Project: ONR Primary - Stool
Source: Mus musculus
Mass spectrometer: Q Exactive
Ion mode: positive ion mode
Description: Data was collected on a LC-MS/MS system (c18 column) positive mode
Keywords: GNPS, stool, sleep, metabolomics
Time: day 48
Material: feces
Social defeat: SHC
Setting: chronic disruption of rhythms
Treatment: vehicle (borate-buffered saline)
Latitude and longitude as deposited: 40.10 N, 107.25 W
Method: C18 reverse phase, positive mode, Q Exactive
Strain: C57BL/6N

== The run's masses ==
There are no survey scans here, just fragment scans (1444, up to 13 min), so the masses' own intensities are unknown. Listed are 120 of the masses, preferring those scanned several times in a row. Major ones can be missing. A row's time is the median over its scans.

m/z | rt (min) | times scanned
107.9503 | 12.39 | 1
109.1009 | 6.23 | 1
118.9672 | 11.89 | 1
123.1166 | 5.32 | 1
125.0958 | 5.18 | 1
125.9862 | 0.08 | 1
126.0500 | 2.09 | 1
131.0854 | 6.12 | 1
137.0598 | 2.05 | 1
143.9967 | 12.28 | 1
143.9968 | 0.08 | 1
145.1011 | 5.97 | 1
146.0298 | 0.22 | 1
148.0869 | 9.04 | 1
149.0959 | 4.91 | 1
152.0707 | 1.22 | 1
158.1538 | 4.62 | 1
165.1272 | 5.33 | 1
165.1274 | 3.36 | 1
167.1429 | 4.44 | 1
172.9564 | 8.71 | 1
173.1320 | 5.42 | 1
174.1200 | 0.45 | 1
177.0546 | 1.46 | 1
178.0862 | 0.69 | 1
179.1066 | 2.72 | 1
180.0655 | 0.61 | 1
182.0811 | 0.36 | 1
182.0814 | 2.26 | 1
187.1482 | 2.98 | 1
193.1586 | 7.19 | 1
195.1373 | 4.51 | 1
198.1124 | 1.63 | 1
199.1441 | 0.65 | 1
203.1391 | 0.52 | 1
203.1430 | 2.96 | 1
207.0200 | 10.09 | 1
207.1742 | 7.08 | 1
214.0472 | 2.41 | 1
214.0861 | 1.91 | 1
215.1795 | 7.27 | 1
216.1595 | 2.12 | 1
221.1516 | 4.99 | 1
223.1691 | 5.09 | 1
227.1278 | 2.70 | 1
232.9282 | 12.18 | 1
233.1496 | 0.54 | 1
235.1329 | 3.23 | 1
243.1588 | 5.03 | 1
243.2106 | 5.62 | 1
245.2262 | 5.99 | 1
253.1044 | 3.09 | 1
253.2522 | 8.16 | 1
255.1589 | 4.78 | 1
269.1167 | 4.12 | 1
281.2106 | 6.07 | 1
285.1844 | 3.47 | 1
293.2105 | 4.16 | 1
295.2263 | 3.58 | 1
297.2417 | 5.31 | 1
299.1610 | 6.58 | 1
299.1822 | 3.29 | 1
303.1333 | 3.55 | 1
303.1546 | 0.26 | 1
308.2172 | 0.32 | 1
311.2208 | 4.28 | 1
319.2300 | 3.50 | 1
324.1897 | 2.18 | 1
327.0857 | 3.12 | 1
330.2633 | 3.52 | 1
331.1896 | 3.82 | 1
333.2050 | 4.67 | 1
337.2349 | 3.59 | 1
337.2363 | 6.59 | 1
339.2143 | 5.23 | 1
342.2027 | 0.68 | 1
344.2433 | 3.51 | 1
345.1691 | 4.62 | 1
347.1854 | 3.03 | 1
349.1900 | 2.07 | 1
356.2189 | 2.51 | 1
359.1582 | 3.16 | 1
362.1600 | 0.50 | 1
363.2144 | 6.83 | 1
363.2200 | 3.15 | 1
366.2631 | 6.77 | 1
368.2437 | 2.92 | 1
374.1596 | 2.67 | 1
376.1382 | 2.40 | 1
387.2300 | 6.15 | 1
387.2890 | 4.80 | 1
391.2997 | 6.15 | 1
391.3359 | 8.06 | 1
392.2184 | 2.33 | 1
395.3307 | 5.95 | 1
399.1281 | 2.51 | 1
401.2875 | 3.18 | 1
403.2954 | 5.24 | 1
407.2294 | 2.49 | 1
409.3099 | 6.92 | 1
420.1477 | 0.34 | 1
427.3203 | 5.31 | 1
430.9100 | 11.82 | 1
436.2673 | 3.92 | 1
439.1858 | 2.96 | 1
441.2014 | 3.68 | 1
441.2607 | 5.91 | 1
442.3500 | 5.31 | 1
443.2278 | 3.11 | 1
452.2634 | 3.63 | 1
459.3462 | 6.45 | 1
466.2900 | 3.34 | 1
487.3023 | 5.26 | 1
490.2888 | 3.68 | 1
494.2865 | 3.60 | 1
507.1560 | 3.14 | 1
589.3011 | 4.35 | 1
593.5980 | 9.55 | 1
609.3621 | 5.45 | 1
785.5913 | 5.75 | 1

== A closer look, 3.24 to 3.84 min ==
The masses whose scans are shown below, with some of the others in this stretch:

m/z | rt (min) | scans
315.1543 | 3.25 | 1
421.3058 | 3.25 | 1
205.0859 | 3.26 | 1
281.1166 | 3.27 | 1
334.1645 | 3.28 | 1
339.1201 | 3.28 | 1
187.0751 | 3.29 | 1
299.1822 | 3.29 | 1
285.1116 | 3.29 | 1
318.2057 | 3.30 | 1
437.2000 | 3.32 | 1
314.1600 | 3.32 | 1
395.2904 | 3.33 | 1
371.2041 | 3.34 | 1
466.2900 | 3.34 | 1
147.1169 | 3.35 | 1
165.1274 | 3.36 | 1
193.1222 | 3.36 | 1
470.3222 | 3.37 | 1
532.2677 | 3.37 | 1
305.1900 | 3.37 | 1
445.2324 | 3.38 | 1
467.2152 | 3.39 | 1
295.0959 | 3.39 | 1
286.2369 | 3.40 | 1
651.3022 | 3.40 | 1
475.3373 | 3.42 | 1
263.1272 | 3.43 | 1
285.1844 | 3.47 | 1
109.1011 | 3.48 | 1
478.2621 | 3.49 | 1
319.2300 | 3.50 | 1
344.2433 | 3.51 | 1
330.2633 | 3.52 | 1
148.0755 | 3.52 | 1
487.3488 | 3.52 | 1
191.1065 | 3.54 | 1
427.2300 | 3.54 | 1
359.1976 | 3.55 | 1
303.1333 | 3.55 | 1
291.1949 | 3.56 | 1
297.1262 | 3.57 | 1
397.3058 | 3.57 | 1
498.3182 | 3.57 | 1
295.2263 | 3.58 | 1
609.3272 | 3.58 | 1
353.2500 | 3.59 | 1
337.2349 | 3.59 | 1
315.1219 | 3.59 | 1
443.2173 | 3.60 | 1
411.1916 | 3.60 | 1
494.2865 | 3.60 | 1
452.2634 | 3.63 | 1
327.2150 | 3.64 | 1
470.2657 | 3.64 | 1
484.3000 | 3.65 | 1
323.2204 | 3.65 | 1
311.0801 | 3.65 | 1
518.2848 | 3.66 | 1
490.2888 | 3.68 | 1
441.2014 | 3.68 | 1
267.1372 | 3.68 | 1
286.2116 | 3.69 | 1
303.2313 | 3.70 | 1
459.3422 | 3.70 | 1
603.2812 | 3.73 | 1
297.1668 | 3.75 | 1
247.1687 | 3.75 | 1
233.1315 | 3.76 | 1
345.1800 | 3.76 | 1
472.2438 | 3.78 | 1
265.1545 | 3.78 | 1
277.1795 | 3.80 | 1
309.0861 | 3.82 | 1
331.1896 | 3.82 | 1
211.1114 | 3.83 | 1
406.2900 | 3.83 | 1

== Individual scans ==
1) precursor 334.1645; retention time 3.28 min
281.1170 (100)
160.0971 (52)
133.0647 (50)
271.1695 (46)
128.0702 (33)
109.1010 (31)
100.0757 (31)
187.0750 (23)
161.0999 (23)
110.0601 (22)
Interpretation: Composition C18H24NO5+; not identified further. (p = 1.00).
Peaks: 281.1170 = C18H17O3+ loss of 2 H2O + NH3 | 187.0750 = C12H11O2+ loss of C6H13NO3 | 160.0971 = C7H14NO3+ loss of C11H10O2 | 133.0647 = C9H9O+ | 109.1010 = C8H13+

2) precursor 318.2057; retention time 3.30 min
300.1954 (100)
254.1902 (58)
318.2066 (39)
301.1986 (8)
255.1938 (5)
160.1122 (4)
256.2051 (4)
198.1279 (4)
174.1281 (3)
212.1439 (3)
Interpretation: Composition C19H28NO3+; not identified further. (p = 1.00).
Peaks: 318.2066 = C19H28NO3+ precursor | 300.1954 = C19H26NO2+ loss of H2O | 254.1902 = C18H24N+ loss of CH2O2 + H2O

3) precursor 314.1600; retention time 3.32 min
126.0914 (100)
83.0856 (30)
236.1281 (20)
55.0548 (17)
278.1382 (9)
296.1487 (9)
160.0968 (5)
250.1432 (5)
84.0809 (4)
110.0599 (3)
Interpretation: Composition C15H24NO6+; not identified further. (p = 0.97).
Peaks: 296.1487 = C15H22NO5+ loss of H2O | 278.1382 = C15H20NO4+ loss of 2 H2O | 250.1432 = C14H20NO3+ loss of CH2O2 + H2O | 236.1281 = C13H18NO3+ loss of C2H6O3 | 160.0968 = C7H14NO3+ loss of C8H10O3 | 126.0914 = C7H12NO+ loss of C8H12O5 | 84.0809 = C5H10N+ | 83.0856 = C6H11+ | 55.0548 = C4H7+

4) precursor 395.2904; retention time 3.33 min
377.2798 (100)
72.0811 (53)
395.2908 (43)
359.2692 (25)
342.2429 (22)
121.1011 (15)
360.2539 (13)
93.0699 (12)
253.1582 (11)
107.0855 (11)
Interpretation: C22H39N2O4+; most likely C22H38N2O4 as [M+H]+. No structure assigned. (p = 0.94).
Peaks: 395.2908 = C22H39N2O4+ precursor | 377.2798 = C22H37N2O3+ loss of H2O | 360.2539 = C22H34NO3+ loss of H2O + NH3 | 359.2692 = C22H35N2O2+ loss of 2 H2O | 342.2429 = C22H32NO2+ loss of 2 H2O + NH3 | 121.1011 = C9H13+ | 107.0855 = C8H11+ | 93.0699 = C7H9+ | 72.0811 = C4H10N+

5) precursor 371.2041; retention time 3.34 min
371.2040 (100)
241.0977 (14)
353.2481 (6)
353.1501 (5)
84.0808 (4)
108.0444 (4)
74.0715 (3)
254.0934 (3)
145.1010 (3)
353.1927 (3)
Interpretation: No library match. No formula scored well. Fragments with one fitting formula: 145.1010 C11H13+, 108.0444 C6H6NO+, 84.0808 C5H10N+, 74.0715 C2H8N3+. Commonly read as 84.0808 (lysine or pipecolate immonium), though other structures fit.

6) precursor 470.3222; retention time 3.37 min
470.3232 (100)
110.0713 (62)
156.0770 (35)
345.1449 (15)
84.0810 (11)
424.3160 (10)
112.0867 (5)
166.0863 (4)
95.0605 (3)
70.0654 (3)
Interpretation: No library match. Candidate ion formulas, none certain: C24H44N3O6+, score 0.75. The first would be C24H43N3O6 as [M+H]+. Assuming C24H44N3O6+: fragments: 424.3160 C23H42N3O4+, 166.0863 C9H12NO2+, 156.0770 C6H10N3O2+, 112.0867 C5H10N3+, 110.0713 C5H8N3+, 95.0605 C5H7N2+, 84.0810 C5H10N+, 70.0654 C4H8N+. Mass differences fit CH2O2 to 424.3160.

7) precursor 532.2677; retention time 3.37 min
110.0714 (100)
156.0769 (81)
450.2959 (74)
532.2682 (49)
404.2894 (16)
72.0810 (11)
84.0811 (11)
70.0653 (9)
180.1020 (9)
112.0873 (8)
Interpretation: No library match. Candidate ion formulas, none certain: C24H42N3O8S+, score 0.34. Fragments with one fitting formula: 156.0769 C6H10N3O2+, 110.0714 C5H8N3+, 84.0811 C5H10N+, 72.0810 C4H10N+, 70.0653 C4H8N+. Commonly read as 110.0714 (histidine immonium), though other structures fit.

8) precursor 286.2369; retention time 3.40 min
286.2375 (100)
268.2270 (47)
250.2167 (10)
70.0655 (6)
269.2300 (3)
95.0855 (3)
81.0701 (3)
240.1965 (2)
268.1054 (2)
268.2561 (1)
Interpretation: C16H32NO3+; most likely C16H31NO3 as [M+H]+. No structure assigned. (p = 0.83).
Possible structures for C16H31NO3 [M+H]+ (probability): CC1NC(CCCCCCCCCC(=O)O)CCC1O (in silico), p=0.13 | something else, p=0.87
Peaks: 286.2375 = C16H32NO3+ precursor | 268.2270 = C16H30NO2+ loss of H2O | 250.2167 = C16H28NO+ loss of 2 H2O | 95.0855 = C7H11+ loss of C9H21NO3 | 81.0701 = C6H9+ | 70.0655 = C4H8N+

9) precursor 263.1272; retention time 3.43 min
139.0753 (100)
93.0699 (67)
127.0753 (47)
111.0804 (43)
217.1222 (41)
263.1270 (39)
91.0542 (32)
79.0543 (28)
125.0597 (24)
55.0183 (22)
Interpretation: Level 4: C15H19O4+.
Peaks: 263.1270 = C15H19O4+ precursor | 217.1222 = C14H17O2+ loss of CH2O2 | 139.0753 = C8H11O2+ loss of C7H8O2 | 127.0753 = C7H11O2+ loss of C8H8O2 | 125.0597 = C7H9O2+ loss of C8H10O2 | 111.0804 = C7H11O+ loss of C8H8O3 | 93.0699 = C7H9+ loss of C8H10O4 | 91.0542 = C7H7+ loss of C8H12O4 | 79.0543 = C6H7+ loss of C9H12O4 | 55.0183 = C3H3O+

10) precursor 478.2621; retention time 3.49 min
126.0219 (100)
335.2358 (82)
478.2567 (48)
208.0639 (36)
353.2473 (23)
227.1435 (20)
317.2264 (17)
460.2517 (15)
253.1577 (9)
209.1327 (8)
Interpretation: Composition C26H40NO5S+; not identified further. (p = 1.00).
Peaks: 478.2567 = C26H40NO5S+ precursor | 460.2517 = C26H38NO4S+ loss of H2O | 353.2473 = C24H33O2+ loss of C2H7NO3S | 335.2358 = C24H31O+ | 317.2264 = C24H29+ | 253.1577 = C18H21O+ | 227.1435 = C16H19O+ | 209.1327 = C16H17+ | 208.0639 = C7H14NO4S+ | 126.0219 = C2H8NO3S+

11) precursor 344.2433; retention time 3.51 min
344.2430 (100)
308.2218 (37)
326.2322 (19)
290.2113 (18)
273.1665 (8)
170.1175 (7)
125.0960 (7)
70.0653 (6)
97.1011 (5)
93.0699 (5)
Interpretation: C18H34NO5+; most likely C18H33NO5 as [M+H]+. No structure assigned. (p = 0.71).
Peaks: 344.2430 = C18H34NO5+ precursor | 326.2322 = C18H32NO4+ loss of H2O | 308.2218 = C18H30NO3+ loss of 2 H2O | 290.2113 = C18H28NO2+ loss of 3 H2O | 170.1175 = C9H16NO2+ loss of C9H18O3 | 125.0960 = C8H13O+ | 97.1011 = C7H13+ | 93.0699 = C7H9+ | 70.0653 = C4H8N+

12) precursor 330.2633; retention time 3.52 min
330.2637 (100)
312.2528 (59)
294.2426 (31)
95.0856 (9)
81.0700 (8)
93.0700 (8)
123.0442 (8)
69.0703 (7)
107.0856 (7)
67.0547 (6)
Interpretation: C18H36NO4+; most likely C18H35NO4 as [M+H]+. No structure assigned. (p = 0.80).
Peaks: 330.2637 = C18H36NO4+ precursor | 312.2528 = C18H34NO3+ loss of H2O | 294.2426 = C18H32NO2+ loss of 2 H2O | 123.0442 = C7H7O2+ | 107.0856 = C8H11+ | 95.0856 = C7H11+ | 93.0700 = C7H9+ | 81.0700 = C6H9+ | 69.0703 = C5H9+ | 67.0547 = C5H7+

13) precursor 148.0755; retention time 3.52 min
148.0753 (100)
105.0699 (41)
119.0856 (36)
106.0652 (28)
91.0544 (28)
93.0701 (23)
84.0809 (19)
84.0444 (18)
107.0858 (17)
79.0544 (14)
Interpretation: Composition C9H10NO+; not identified further. (p = 0.99).
Peaks: 148.0753 = C9H10NO+ precursor | 106.0652 = C7H8N+ loss of C2H2O | 105.0699 = C8H9+ loss of HNCO | 93.0701 = C7H9+ loss of C2HNO | 91.0544 = C7H7+ loss of C2H3NO | 84.0444 = C4H6NO+ loss of C5H4 | 79.0544 = C6H7+ loss of C3H3NO

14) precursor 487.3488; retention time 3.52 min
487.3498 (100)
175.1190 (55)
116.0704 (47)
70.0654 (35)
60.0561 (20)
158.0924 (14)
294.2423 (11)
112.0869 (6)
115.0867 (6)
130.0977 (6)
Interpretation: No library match. Candidate ion formulas, none certain: C24H47N4O6+, score 0.24. Fragments with one fitting formula: 158.0924 C6H12N3O2+, 130.0977 C5H12N3O+, 116.0704 C5H10NO2+, 115.0867 C5H11N2O+, 112.0869 C5H10N3+, 70.0654 C4H8N+. Commonly read as 70.0654 (proline immonium), though other structures fit.

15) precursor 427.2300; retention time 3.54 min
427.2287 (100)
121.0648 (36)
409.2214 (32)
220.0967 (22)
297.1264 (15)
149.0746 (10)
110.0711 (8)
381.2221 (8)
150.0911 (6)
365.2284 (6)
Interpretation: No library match. No formula scored well. Fragments with one fitting formula: 150.0911 C9H12NO+, 121.0648 C8H9O+, 110.0711 C5H8N3+. Commonly read as 110.0711 (histidine immonium), though other structures fit.

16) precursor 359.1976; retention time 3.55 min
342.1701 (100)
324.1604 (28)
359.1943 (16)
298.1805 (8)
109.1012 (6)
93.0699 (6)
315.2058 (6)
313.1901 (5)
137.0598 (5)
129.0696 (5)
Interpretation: Composition C20H27N2O4+; not identified further. (p = 0.98).
Peaks: 359.1943 = C20H27N2O4+ precursor | 342.1701 = C20H24NO4+ loss of NH3 | 324.1604 = C20H22NO3+ loss of H2O + NH3 | 315.2058 = C19H27N2O2+ loss of CO2 | 313.1901 = C19H25N2O2+ loss of CH2O2 | 298.1805 = C19H24NO2+ loss of CH3NO2 | 137.0598 = C8H9O2+ | 129.0696 = C10H9+ | 109.1012 = C8H13+ | 93.0699 = C7H9+

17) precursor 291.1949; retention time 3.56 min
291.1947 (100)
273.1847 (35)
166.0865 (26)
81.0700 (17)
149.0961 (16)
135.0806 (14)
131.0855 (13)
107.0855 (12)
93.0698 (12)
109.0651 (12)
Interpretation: Composition C18H27O3+; not identified further. (p = 0.97).
Peaks: 291.1947 = C18H27O3+ precursor | 273.1847 = C18H25O2+ loss of H2O | 149.0961 = C10H13O+ loss of C8H14O2 | 135.0806 = C9H11O+ loss of C9H16O2 | 131.0855 = C10H11+ loss of C8H16O3 | 109.0651 = C7H9O+ loss of C11H18O2 | 107.0855 = C8H11+ loss of C10H16O3 | 93.0698 = C7H9+ loss of C11H18O3 | 81.0700 = C6H9+

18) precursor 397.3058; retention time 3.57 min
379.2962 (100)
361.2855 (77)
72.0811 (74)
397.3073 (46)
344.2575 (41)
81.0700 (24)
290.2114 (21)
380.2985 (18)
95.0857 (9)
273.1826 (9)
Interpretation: C22H41N2O4+; most likely C22H40N2O4 as [M+H]+. No structure assigned. (p = 0.95).
Peaks: 397.3073 = C22H41N2O4+ precursor | 379.2962 = C22H39N2O3+ loss of H2O | 361.2855 = C22H37N2O2+ loss of 2 H2O | 344.2575 = C22H34NO2+ loss of 2 H2O + NH3 | 95.0857 = C7H11+ | 81.0700 = C6H9+ | 72.0811 = C4H10N+

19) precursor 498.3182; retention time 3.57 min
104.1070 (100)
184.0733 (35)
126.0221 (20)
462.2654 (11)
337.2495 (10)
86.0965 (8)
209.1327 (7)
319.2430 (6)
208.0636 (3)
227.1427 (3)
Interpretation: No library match. No formula scored well. Fragments with one fitting formula: 104.1070 C5H14NO+, 86.0965 C5H12N+. Commonly read as 104.1070 (choline), though other structures fit.

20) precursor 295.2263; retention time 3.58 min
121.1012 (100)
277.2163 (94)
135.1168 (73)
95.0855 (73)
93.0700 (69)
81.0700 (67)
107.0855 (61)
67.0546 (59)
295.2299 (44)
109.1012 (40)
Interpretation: Composition C18H31O3+; not identified further. (p = 1.00).
Peaks: 295.2299 = C18H31O3+ precursor | 277.2163 = C18H29O2+ loss of H2O | 135.1168 = C10H15+ loss of C8H16O3 | 121.1012 = C9H13+ loss of C9H18O3 | 109.1012 = C8H13+ loss of C10H18O3 | 107.0855 = C8H11+ loss of C10H20O3 | 95.0855 = C7H11+ | 93.0700 = C7H9+ | 81.0700 = C6H9+ | 67.0546 = C5H7+

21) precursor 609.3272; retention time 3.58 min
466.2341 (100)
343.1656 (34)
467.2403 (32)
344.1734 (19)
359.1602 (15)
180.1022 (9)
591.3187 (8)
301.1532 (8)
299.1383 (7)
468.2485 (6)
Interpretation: C33H45N4O7+; most likely C33H44N4O7 as [M+H]+. No structure assigned. (p = 0.99). Likely class: Tetrapyrroles and derivatives.
Peaks: 591.3187 = C33H43N4O6+ loss of H2O | 468.2485 = C26H34N3O5+ loss of C7H11NO2 | 466.2341 = C26H32N3O5+ loss of C7H13NO2 | 359.1602 = C19H23N2O5+ | 344.1734 = C19H24N2O4+• | 343.1656 = C19H23N2O4+ | 299.1383 = C17H19N2O3+ | 180.1022 = C10H14NO2+

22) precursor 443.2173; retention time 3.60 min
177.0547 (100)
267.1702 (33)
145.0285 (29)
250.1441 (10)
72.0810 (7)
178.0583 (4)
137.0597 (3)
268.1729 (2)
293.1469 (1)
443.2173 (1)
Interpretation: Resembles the [M+H]+ spectrum of Diferuloyl putrescine (COc1cc(C=CC(=O)NCCCCNC(=O)C=Cc2ccc(O)c(OC)c2)ccc1O, m/z 441.2020); the precursor differs by +H2. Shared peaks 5, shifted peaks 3. Formula C24H30N2O6, [M+H]+. Most simply two more hydrogens (a reduced form), position undetermined. The formula is firmer than the structure.
Peaks: 443.2173 = C24H31N2O6+ precursor | 267.1702 = C14H23N2O3+ loss of C10H8O3 | 250.1441 = C14H20NO3+ loss of C10H11NO3 | 177.0547 = C10H9O3+ | 145.0285 = C9H5O2+

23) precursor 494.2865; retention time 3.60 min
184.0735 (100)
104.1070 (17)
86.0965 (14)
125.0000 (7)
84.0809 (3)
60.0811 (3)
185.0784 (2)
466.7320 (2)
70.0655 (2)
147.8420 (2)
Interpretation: Composition C23H45NO8P+; not identified further. (p = 0.99). Likely class: Glycerophospholipids.
Peaks: 184.0735 = C5H15NO4P+ | 125.0000 = C2H6O4P+ | 104.1070 = C5H14NO+ | 86.0965 = C5H12N+

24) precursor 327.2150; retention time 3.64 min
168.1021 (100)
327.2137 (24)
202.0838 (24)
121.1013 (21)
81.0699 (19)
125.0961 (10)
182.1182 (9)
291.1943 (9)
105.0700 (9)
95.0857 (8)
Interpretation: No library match. No formula scored well. Fragments with one fitting formula: 125.0961 C8H13O+, 121.1013 C9H13+, 105.0700 C8H9+, 95.0857 C7H11+, 81.0699 C6H9+.

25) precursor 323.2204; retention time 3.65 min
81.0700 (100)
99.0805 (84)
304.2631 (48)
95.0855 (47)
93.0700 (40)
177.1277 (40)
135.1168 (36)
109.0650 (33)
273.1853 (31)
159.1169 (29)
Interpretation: Composition C19H31O4+; not identified further. (p = 1.00).
Peaks: 273.1853 = C18H25O2+ | 177.1277 = C12H17O+ loss of C7H14O3 | 159.1169 = C12H15+ loss of C7H16O4 | 135.1168 = C10H15+ loss of C9H16O4 | 109.0650 = C7H9O+ | 99.0805 = C6H11O+ | 95.0855 = C7H11+ | 93.0700 = C7H9+ | 81.0700 = C6H9+

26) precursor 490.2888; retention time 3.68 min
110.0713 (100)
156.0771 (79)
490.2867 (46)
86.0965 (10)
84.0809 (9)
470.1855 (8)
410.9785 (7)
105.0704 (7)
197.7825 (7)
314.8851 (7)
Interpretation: Ion formula probably C24H41N3NaO6+. Another ion of the same compound would help confirm this. (p = 0.69).
Peaks: 490.2867 = C24H41N3NaO6+ precursor | 156.0771 = C6H10N3O2+ | 110.0713 = C5H8N3+ | 105.0704 = C8H9+ | 86.0965 = C5H12N+ | 84.0809 = C5H10N+

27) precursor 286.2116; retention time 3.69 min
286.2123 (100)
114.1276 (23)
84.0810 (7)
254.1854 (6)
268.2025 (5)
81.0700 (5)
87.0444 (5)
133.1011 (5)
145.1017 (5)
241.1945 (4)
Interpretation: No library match. Candidate ion formulas, none certain: C14H28N3O3+, score 0.90. The first would be C14H27N3O3 as [M+H]+. Assuming C14H28N3O3+: assigned product ions: 268.2025 C14H26N3O2+, 254.1854 C13H24N3O2+, 145.1017 C11H13+, 133.1011 C10H13+, 114.1276 C7H16N+, 87.0444 C4H7O2+, 84.0810 C5H10N+, 81.0700 C6H9+. Mass differences fit H2O to 268.2025, CH4O to 254.1854.

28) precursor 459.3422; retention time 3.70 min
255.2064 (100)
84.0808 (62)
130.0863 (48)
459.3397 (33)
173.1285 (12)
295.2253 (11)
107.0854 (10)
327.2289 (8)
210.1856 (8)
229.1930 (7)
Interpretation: C24H47N2O6+; most likely C24H46N2O6 as [M+H]+. No structure assigned. (p = 0.70).
Peaks: 459.3397 = C24H47N2O6+ precursor | 327.2289 = C17H31N2O4+ loss of C7H16O2 | 255.2064 = C14H27N2O2+ | 210.1856 = C13H24NO+ | 173.1285 = C8H17N2O2+ | 130.0863 = C6H12NO2+ | 107.0854 = C8H11+ | 84.0808 = C5H10N+

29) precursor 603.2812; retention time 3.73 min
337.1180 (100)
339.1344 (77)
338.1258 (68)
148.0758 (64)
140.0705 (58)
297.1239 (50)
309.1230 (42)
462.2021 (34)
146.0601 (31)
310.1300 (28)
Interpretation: Ion formula probably C33H39N4O7+. Another ion of the same compound would help confirm this. (p = 0.81).
Peaks: 462.2021 = C26H28N3O5+ loss of C7H11NO2 | 339.1344 = C19H19N2O4+ | 338.1258 = C19H18N2O4+• | 337.1180 = C19H17N2O4+ | 310.1300 = C18H18N2O3+• | 309.1230 = C18H17N2O3+ | 297.1239 = C17H17N2O3+ | 148.0758 = C9H10NO+ | 146.0601 = C9H8NO+ | 140.0705 = C7H10NO2+

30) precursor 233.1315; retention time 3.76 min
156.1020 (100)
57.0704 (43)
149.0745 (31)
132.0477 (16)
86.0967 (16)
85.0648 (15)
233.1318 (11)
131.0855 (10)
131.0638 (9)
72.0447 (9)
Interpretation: C10H21N2O2S+; most likely C10H20N2O2S as [M+H]+. No structure assigned. (p = 0.97).
Possible structures for C10H20N2O2S [M+H]+ (probability): CCC(C)C(=O)NCCC(=O)NCCS (in silico), p=0.15 | something else, p=0.85
Peaks: 233.1318 = C10H21N2O2S+ precursor | 156.1020 = C8H14NO2+ loss of C2H7NS | 149.0745 = C5H13N2OS+ loss of C5H8O | 132.0477 = C5H10NOS+ loss of C5H11NO | 131.0855 = C10H11+ | 131.0638 = C5H11N2S+ loss of C5H10O2 | 86.0967 = C5H12N+ loss of C5H9NO2S | 85.0648 = C5H9O+ loss of C5H12N2OS | 72.0447 = C3H6NO+ loss of C7H15NOS | 57.0704 = C4H9+ loss of C6H12N2O2S

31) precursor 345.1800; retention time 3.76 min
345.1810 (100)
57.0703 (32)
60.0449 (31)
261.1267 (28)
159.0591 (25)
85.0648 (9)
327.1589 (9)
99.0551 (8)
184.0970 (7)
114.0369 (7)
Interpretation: Ion formula probably C19H25N2O4+. (p = 0.55).
Peaks: 345.1810 = C19H25N2O4+ precursor | 184.0970 = C9H14NO3+ loss of C10H11NO | 99.0551 = C4H7N2O+ | 85.0648 = C5H9O+ | 60.0449 = C2H6NO+ | 57.0703 = C4H9+

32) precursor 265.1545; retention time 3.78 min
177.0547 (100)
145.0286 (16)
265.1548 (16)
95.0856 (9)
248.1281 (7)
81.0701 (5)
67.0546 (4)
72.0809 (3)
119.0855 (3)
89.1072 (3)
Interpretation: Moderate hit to Feruloylputrescine, COc1cc(C=CC(=O)NCCCCN)ccc1O; C14H20N2O3 as [M+H]+. The formula is firmer than the structure.
Peaks: 265.1548 = C14H21N2O3+ precursor | 248.1281 = C14H18NO3+ loss of NH3 | 177.0547 = C10H9O3+ loss of C4H12N2 | 145.0286 = C9H5O2+ | 89.1072 = C4H13N2+ loss of C10H8O3 | 72.0809 = C4H10N+ loss of C10H11NO3

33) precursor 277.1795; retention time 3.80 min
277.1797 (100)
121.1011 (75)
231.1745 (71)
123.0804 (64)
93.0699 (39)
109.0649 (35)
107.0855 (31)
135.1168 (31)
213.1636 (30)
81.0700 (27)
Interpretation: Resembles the [M+H-H2O]+ spectrum of a known compound (C=C1CCC2C(C)(C(=O)O)CCCC2(C)C1CCC(=CCO)CO, m/z 319.2268); the precursor differs by -C3H6. 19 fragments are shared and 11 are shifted. Ion formula C17H25O3+. The link is tentative.
Peaks: 277.1797 = C17H25O3+ precursor | 231.1745 = C16H23O+ loss of CH2O2 | 213.1636 = C16H21+ loss of CH2O2 + H2O | 135.1168 = C10H15+ loss of C7H10O3 | 123.0804 = C8H11O+ loss of C9H14O2 | 121.1011 = C9H13+ loss of C8H12O3 | 109.0649 = C7H9O+ loss of C10H16O2 | 107.0855 = C8H11+ loss of C9H14O3 | 93.0699 = C7H9+ loss of C10H16O3 | 81.0700 = C6H9+ loss of C11H16O3

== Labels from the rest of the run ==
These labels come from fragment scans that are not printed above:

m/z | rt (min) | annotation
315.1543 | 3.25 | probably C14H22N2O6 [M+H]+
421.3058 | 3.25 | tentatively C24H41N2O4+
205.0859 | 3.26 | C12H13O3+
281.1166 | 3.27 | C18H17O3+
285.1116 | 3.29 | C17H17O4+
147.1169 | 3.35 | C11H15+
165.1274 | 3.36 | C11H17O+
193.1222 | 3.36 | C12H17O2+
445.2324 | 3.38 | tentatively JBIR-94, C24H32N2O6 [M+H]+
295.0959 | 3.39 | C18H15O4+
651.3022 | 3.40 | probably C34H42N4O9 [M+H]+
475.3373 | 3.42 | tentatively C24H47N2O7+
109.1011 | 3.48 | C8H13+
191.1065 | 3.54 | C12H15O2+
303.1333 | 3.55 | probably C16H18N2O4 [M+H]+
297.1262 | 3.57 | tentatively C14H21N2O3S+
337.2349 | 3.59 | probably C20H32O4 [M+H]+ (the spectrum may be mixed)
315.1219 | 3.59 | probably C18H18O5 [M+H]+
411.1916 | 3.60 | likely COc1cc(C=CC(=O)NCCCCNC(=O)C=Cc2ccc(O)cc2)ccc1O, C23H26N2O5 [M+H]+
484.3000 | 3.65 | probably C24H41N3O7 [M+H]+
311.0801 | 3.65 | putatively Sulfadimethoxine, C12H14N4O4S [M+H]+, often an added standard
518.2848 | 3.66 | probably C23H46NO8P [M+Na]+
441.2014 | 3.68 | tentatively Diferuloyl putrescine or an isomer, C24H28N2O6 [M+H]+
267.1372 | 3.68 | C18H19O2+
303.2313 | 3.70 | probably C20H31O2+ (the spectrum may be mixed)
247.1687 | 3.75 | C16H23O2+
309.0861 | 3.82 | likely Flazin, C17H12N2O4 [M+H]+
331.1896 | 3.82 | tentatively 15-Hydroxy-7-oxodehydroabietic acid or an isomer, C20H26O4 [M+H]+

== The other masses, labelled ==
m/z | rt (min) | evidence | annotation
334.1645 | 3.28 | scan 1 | C18H24NO5+
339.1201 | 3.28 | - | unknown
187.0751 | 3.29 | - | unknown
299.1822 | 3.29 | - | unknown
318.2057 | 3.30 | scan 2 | C19H28NO3+
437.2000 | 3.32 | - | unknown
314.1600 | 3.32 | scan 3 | C15H24NO6+
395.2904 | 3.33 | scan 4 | probably C22H38N2O4 [M+H]+
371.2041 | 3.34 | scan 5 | unknown
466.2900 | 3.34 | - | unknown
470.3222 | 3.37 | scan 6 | unknown
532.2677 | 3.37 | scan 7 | unknown
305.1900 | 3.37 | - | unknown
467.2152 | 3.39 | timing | probably [M+Na]+ of the molecule that gives 445.2324 (tentatively JBIR-94)
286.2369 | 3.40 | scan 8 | probably C16H31NO3 [M+H]+
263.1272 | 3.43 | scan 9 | C15H19O4+
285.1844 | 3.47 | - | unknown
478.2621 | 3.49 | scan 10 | C26H40NO5S+
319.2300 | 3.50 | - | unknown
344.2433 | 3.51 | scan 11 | probably C18H33NO5 [M+H]+
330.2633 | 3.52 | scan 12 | probably C18H35NO4 [M+H]+
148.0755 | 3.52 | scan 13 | C9H10NO+
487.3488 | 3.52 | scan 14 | unknown
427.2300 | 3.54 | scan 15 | unknown
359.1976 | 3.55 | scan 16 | C20H27N2O4+
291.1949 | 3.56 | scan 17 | C18H27O3+
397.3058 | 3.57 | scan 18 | probably C22H40N2O4 [M+H]+
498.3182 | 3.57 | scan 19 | unknown
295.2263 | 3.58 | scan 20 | C18H31O3+
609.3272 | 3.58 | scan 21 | probably C33H44N4O7 [M+H]+
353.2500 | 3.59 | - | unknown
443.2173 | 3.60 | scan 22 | probably C24H30N2O6 [M+H]+
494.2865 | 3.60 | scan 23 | C23H45NO8P+
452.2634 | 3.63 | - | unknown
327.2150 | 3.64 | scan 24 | unknown
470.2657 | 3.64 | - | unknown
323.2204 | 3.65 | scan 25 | C19H31O4+
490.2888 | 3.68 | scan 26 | tentatively C24H41N3NaO6+
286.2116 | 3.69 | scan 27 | unknown
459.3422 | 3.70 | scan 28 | probably C24H46N2O6 [M+H]+
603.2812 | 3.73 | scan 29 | tentatively C33H39N4O7+
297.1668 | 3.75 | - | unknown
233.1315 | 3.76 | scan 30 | probably C10H20N2O2S [M+H]+
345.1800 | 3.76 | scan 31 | tentatively C19H25N2O4+
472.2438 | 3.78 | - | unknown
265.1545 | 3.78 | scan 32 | tentatively Feruloylputrescine or an isomer, C14H20N2O3 [M+H]+
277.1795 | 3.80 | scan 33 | C17H25O3+
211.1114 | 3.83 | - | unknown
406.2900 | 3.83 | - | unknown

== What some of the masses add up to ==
- At 3.38 min, 2 masses probably come from one molecule, tentatively JBIR-94 (C24H32N2O6): 445.2324 [M+H]+ and 467.2152 [M+Na]+.